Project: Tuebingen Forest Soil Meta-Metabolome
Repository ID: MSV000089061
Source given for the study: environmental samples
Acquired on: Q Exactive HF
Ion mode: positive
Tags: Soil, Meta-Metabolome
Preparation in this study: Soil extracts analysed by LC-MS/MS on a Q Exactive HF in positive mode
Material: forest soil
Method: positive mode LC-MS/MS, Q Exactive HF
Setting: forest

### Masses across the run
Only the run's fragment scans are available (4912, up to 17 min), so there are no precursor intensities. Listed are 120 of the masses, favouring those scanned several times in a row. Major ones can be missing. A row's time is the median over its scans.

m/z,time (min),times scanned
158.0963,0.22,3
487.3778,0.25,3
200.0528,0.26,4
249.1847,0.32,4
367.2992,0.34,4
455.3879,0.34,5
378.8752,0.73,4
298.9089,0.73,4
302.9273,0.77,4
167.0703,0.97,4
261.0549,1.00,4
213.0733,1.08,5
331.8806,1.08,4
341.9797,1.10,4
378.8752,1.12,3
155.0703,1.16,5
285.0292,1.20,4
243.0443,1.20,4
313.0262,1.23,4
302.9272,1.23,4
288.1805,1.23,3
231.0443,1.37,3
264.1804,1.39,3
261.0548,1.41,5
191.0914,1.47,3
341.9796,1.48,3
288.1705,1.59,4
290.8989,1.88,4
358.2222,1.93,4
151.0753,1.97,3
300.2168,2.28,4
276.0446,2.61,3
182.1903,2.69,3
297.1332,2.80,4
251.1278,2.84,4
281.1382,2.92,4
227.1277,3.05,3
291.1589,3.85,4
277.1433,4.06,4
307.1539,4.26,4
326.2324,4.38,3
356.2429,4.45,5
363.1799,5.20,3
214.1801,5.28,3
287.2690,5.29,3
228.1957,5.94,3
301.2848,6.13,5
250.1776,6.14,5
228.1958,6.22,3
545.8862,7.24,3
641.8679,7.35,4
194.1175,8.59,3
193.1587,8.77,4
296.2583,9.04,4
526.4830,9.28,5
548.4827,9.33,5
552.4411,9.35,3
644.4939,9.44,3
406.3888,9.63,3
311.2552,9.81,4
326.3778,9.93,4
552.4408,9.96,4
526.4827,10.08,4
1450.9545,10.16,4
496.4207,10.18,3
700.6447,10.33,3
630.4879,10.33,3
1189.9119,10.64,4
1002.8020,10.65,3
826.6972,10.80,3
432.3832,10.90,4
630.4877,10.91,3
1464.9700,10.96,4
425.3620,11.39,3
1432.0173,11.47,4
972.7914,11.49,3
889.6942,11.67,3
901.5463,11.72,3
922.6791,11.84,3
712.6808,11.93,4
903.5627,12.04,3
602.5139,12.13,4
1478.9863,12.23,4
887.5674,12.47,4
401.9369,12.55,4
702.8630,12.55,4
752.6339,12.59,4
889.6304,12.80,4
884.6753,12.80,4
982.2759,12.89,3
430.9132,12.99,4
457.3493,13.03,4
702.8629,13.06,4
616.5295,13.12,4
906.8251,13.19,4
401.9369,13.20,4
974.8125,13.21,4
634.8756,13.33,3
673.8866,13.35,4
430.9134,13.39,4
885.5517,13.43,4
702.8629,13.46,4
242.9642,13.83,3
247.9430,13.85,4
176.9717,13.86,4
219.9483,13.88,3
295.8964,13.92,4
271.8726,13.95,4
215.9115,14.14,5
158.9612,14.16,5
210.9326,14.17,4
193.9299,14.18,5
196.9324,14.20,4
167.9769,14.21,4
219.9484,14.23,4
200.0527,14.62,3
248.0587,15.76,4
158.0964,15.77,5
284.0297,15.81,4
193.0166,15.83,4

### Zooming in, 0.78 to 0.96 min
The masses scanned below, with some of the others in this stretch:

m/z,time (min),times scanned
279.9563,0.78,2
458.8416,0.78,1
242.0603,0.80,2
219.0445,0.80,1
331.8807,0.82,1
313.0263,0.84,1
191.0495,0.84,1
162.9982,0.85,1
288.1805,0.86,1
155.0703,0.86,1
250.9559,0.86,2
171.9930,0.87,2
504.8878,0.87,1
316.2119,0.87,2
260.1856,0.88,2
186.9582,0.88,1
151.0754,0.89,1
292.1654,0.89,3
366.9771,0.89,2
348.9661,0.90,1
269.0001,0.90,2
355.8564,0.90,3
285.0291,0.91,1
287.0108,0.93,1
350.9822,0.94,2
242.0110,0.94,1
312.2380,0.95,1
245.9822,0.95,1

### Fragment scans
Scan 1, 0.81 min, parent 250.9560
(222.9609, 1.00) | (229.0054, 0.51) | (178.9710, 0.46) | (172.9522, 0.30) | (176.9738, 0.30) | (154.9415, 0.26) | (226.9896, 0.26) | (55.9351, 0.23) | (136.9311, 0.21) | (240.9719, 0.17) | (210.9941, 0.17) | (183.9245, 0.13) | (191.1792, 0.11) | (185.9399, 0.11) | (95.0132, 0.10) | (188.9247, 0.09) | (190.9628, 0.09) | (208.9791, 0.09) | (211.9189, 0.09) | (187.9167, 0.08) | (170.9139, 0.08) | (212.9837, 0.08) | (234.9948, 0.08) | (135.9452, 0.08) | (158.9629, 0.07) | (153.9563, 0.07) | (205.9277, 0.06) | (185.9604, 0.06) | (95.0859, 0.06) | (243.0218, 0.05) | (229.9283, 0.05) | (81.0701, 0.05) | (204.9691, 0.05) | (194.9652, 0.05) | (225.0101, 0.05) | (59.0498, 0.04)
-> Reads as inorganic or metal-containing ion. Confidence 0.65.

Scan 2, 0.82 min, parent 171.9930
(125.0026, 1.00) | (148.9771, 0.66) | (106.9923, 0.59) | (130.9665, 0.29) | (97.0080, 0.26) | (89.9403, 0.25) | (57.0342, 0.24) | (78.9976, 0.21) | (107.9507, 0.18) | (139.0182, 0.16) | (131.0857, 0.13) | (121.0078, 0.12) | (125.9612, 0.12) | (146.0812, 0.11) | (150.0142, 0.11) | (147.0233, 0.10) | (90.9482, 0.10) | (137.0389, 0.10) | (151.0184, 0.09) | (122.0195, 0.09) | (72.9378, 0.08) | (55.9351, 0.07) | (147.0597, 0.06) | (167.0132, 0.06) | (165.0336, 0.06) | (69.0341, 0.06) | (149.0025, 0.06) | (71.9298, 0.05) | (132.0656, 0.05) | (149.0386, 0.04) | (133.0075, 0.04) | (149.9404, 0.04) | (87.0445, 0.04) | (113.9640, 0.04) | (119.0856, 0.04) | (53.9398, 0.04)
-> Likely iron adduct ion: FeC4H8N2O2+. A better scan would help confirm this. Confidence 0.92.

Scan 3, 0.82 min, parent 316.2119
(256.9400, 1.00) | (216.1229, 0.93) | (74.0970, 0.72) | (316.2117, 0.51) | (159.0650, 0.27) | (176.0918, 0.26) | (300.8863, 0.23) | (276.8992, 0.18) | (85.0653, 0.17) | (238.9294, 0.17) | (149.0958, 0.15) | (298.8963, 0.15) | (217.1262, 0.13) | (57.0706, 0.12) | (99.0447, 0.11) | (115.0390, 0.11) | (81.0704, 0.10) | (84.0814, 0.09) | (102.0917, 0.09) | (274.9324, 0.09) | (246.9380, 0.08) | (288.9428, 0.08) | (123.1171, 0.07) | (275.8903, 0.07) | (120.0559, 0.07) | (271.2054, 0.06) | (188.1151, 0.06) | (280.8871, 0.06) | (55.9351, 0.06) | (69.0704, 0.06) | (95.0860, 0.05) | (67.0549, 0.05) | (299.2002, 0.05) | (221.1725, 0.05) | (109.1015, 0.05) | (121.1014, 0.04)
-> Ion C16H30NO5+, likely [M+H]+ of C16H29NO5; structure open. Confidence 0.74.
Possible structures for C16H29NO5 [M+H]+ (probability):
  COC(=O)CCC(=O)OCCN1C(C)(C)CC(O)CC1(C)C: 0.44
  C=C(CC(=O)OC)OOCCN1C(C)(C)CC(O)CC1(C)C: 0.07
  none of these: 0.49
Assigned peaks:
  57.0706 C4H9+
  67.0549 C5H7+
  69.0704 C5H9+
  74.0970 C4H12N+
  81.0704 C6H9+
  84.0814 C5H10N+
  85.0653 C5H9O+
  95.0860 C7H11+
  99.0447 C5H7O2+
  102.0917 C5H12NO+
  109.1015 C8H13+
  115.0390 C5H7O3+
  123.1171 C9H15+
  149.0958 C10H13O+
  159.0650 C7H11O4+
  176.0918 C7H14NO4+
  216.1229 C10H18NO4+
  316.2117 precursor

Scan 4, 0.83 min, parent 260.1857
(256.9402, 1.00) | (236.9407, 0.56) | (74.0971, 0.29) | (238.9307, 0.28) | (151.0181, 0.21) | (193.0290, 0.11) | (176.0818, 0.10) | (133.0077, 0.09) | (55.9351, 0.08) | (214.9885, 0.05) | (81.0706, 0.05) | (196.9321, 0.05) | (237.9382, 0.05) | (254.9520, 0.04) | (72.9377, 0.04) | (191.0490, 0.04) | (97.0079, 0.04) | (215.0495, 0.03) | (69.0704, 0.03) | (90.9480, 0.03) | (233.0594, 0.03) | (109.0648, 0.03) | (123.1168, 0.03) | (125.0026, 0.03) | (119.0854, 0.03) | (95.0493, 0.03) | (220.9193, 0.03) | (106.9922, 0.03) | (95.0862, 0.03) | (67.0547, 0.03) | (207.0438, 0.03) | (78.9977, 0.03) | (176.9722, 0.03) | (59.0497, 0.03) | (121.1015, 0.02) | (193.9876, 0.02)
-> Best ion formula, uncertain: C13H26NO4+. Much of the strong signal is not assigned to this ion.

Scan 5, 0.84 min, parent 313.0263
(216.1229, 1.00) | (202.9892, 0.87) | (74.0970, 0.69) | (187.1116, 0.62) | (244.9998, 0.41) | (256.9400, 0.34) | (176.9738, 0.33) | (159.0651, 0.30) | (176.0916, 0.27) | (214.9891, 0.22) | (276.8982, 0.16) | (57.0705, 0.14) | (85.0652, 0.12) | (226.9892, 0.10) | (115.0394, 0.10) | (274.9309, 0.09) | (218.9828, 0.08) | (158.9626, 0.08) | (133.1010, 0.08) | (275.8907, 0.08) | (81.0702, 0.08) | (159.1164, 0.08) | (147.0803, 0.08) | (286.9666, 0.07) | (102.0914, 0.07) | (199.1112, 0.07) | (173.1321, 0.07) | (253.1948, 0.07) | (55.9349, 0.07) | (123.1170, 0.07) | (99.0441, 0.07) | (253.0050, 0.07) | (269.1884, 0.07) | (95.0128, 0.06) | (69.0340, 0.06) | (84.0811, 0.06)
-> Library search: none. No confident formula. Fragments with one fitting formula: 102.0914 C5H12NO+, 99.0441 C5H7O2+, 95.0128 C5H3O2+, 85.0652 C5H9O+, 84.0811 C5H10N+, 81.0702 C6H9+, 74.0970 C4H12N+, 69.0340 C4H5O+.

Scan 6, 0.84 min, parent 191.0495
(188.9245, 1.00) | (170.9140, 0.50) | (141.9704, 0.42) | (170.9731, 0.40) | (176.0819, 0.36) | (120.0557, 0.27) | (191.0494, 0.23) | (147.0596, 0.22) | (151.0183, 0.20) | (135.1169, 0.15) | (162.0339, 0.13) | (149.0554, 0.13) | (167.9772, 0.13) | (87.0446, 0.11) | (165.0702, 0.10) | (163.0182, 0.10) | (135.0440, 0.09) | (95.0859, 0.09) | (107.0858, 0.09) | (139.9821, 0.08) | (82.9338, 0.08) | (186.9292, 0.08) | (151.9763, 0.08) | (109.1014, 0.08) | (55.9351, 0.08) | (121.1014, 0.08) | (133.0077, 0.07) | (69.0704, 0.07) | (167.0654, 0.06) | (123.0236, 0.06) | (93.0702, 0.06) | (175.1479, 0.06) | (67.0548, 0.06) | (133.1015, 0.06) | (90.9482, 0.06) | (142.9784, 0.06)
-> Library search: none. No confident formula. Losses from the precursor: CO2 to 147.0596. Fragments with one fitting formula: 120.0557 C6H6N3+, 87.0446 C4H7O2+, 69.0704 C5H9+, 67.0548 C5H7+.

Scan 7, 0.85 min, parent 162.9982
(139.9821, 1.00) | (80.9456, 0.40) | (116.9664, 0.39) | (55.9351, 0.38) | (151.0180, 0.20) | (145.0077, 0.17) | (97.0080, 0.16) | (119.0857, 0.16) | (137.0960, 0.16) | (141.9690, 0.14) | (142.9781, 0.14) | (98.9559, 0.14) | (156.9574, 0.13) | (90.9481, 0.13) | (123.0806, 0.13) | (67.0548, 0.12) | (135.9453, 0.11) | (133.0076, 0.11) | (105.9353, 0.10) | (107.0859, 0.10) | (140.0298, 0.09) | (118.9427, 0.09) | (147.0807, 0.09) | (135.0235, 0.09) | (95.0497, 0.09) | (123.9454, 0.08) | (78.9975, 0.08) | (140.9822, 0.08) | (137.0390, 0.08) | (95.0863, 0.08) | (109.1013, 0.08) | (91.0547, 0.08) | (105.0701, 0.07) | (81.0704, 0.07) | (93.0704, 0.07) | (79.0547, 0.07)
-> Reads as inorganic or metal-containing ion. A better scan would help confirm this. Confidence 0.78.

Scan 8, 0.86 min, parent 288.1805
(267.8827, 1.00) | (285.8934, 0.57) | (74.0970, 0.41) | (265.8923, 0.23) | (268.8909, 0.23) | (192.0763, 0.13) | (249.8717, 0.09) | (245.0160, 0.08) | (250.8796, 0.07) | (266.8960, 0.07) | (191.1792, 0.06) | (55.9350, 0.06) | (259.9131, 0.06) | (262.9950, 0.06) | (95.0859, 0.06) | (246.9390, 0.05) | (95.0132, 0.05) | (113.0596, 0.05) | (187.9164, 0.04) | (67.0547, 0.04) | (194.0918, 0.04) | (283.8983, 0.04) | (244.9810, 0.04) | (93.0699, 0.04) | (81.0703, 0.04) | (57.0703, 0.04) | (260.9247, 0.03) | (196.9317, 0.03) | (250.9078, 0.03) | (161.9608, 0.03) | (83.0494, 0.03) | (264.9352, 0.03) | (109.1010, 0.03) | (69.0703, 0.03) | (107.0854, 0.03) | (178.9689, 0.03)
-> The ion is C14H26NO5+. Much of the strong signal is not assigned to this ion.

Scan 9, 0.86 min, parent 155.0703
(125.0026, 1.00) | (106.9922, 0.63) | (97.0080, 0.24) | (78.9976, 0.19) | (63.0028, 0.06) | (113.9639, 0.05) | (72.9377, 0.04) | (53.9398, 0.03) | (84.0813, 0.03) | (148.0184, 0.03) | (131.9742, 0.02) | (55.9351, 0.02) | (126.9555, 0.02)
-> Best ion formula, uncertain: C8H11O3+. This spectrum alone may not be enough to confirm it. Much of the strong signal is not assigned to this ion.

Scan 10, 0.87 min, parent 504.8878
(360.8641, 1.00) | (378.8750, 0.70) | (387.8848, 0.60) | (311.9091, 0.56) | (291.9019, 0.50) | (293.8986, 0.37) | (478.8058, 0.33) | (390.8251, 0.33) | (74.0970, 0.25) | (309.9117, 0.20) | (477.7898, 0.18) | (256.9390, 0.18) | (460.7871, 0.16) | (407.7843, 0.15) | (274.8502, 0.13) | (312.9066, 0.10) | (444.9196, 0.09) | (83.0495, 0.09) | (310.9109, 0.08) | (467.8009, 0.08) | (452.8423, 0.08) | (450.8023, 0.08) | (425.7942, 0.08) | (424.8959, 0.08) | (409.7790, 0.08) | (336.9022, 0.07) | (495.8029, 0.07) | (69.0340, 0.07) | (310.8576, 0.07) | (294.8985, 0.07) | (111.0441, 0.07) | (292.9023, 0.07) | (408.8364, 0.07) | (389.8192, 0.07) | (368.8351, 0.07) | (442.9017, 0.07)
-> Reads as inorganic or metal-containing ion. Confidence 0.65.

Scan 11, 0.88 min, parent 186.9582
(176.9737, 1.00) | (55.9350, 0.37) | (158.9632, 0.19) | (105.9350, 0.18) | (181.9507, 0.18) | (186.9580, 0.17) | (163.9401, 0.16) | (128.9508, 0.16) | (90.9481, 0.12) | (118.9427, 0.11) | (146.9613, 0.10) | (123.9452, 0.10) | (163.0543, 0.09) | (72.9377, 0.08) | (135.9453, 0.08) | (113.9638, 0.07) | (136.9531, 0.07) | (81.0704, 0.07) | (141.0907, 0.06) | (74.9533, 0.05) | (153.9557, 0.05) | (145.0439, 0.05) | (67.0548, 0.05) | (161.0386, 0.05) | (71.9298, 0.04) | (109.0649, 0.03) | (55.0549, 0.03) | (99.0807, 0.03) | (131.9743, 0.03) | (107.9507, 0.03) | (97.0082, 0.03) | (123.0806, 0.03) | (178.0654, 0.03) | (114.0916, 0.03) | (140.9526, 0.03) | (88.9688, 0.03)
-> Reads as inorganic or metal-containing ion. Confidence 0.80.

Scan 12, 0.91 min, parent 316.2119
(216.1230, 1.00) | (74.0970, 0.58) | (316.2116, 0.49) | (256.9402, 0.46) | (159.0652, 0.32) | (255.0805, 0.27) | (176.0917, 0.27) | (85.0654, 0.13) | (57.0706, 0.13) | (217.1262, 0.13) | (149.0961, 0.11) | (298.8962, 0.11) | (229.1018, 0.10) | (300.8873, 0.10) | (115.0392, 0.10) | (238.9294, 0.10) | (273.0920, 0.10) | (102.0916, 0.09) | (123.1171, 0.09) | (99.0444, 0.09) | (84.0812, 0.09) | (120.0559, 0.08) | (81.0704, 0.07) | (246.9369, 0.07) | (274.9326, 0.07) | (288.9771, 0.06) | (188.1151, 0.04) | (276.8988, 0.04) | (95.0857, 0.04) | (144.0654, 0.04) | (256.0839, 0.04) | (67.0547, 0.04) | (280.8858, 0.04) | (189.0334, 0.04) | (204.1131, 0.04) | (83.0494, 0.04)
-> [M+H]+ of C16H29NO5; best candidate, uncertain: COC(=O)CCC(=O)OCCN1C(C)(C)CC(O)CC1(C)C. Confidence 0.53.
Possible structures for C16H29NO5 [M+H]+ (probability):
  COC(=O)CCC(=O)OCCN1C(C)(C)CC(O)CC1(C)C: 0.53
  C=C(CC(=O)OC)OOCCN1C(C)(C)CC(O)CC1(C)C: 0.07
  none of these: 0.40
Assigned peaks:
  57.0706 C4H9+
  74.0970 C4H12N+
  81.0704 C6H9+
  84.0812 C5H10N+
  85.0654 C5H9O+
  95.0857 C7H11+
  99.0444 C5H7O2+
  102.0916 C5H12NO+
  115.0392 C5H7O3+
  123.1171 C9H15+
  144.0654 C6H10NO3+
  149.0961 C10H13O+
  159.0652 C7H11O4+
  176.0917 C7H14NO4+
  216.1230 C10H18NO4+
  316.2116 precursor

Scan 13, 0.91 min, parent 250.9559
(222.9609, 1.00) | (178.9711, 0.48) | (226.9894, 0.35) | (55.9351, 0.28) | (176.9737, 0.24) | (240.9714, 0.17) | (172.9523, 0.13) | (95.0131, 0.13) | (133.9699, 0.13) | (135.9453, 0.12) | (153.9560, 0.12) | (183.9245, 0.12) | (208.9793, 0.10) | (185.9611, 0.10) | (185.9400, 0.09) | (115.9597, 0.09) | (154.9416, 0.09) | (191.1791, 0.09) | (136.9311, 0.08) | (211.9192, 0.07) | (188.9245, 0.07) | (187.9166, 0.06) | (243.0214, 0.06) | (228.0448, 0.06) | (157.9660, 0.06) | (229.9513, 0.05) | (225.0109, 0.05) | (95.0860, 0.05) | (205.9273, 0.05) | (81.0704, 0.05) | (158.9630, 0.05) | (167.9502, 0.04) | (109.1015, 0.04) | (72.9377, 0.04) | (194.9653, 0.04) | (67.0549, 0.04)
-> Reads as inorganic or metal-containing ion. Confidence 0.65.

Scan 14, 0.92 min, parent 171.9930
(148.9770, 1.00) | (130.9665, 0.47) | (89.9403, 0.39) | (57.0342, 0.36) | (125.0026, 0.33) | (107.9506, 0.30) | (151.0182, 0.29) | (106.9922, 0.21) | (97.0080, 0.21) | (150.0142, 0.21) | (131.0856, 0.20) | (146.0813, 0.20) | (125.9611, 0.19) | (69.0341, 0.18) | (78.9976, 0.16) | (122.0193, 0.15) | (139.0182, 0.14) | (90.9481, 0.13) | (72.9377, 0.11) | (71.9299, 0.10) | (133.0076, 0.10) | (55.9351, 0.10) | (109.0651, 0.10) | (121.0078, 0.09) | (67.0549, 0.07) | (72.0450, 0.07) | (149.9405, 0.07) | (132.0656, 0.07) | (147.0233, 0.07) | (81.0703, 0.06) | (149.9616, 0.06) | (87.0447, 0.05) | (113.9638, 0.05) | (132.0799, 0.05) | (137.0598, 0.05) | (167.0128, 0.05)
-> Likely iron adduct ion: FeC4H8N2O2+. A better scan would help confirm this. Confidence 0.92.

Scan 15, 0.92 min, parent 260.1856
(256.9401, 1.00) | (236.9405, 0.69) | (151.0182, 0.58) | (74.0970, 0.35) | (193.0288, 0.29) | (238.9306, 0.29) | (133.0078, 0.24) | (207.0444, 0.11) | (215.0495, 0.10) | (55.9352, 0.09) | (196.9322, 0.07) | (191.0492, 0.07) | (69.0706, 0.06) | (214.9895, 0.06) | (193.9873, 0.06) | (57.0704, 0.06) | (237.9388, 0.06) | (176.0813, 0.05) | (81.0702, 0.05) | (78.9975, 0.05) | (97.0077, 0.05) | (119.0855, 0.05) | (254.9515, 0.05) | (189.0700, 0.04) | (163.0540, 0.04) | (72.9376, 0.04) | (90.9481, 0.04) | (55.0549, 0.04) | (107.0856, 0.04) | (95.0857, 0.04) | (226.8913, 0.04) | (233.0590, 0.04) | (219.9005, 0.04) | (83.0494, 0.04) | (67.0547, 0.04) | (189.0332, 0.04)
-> Best ion formula, uncertain: C13H26NO4+. Much of the strong signal is not assigned to this ion.

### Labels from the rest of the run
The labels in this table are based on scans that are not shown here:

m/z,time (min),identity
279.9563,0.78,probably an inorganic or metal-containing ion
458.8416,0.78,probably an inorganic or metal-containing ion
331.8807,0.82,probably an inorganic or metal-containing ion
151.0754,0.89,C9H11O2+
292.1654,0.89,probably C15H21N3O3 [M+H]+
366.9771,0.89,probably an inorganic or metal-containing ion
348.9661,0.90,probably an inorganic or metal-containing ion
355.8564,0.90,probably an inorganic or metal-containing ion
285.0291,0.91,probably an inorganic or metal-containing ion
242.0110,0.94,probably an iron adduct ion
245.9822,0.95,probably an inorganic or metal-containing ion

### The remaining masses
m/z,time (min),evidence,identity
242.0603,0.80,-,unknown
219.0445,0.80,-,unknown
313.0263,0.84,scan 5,unknown
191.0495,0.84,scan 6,unknown
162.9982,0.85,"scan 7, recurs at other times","probably an inorganic or metal-containing ion (perhaps background, or a peak's tail)"
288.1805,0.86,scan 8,probably C14H26NO5+ (the spectrum may be mixed)
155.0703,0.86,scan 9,tentatively C8H11O3+ (the spectrum may be mixed)
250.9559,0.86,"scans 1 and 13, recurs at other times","probably an inorganic or metal-containing ion (perhaps background, or a peak's tail)"
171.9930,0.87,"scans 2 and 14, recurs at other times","probably an iron adduct ion (perhaps background, or a peak's tail)"
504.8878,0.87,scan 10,probably an inorganic or metal-containing ion
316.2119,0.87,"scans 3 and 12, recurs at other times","tentatively COC(=O)CCC(=O)OCCN1C(C)(C)CC(O)CC1(C)C, C16H29NO5 [M+H]+, usually a lab contaminant (perhaps background, or a peak's tail)"
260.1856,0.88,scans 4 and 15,tentatively C13H26NO4+ (the spectrum may be mixed)
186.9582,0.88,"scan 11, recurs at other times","probably an inorganic or metal-containing ion (perhaps background, or a peak's tail)"
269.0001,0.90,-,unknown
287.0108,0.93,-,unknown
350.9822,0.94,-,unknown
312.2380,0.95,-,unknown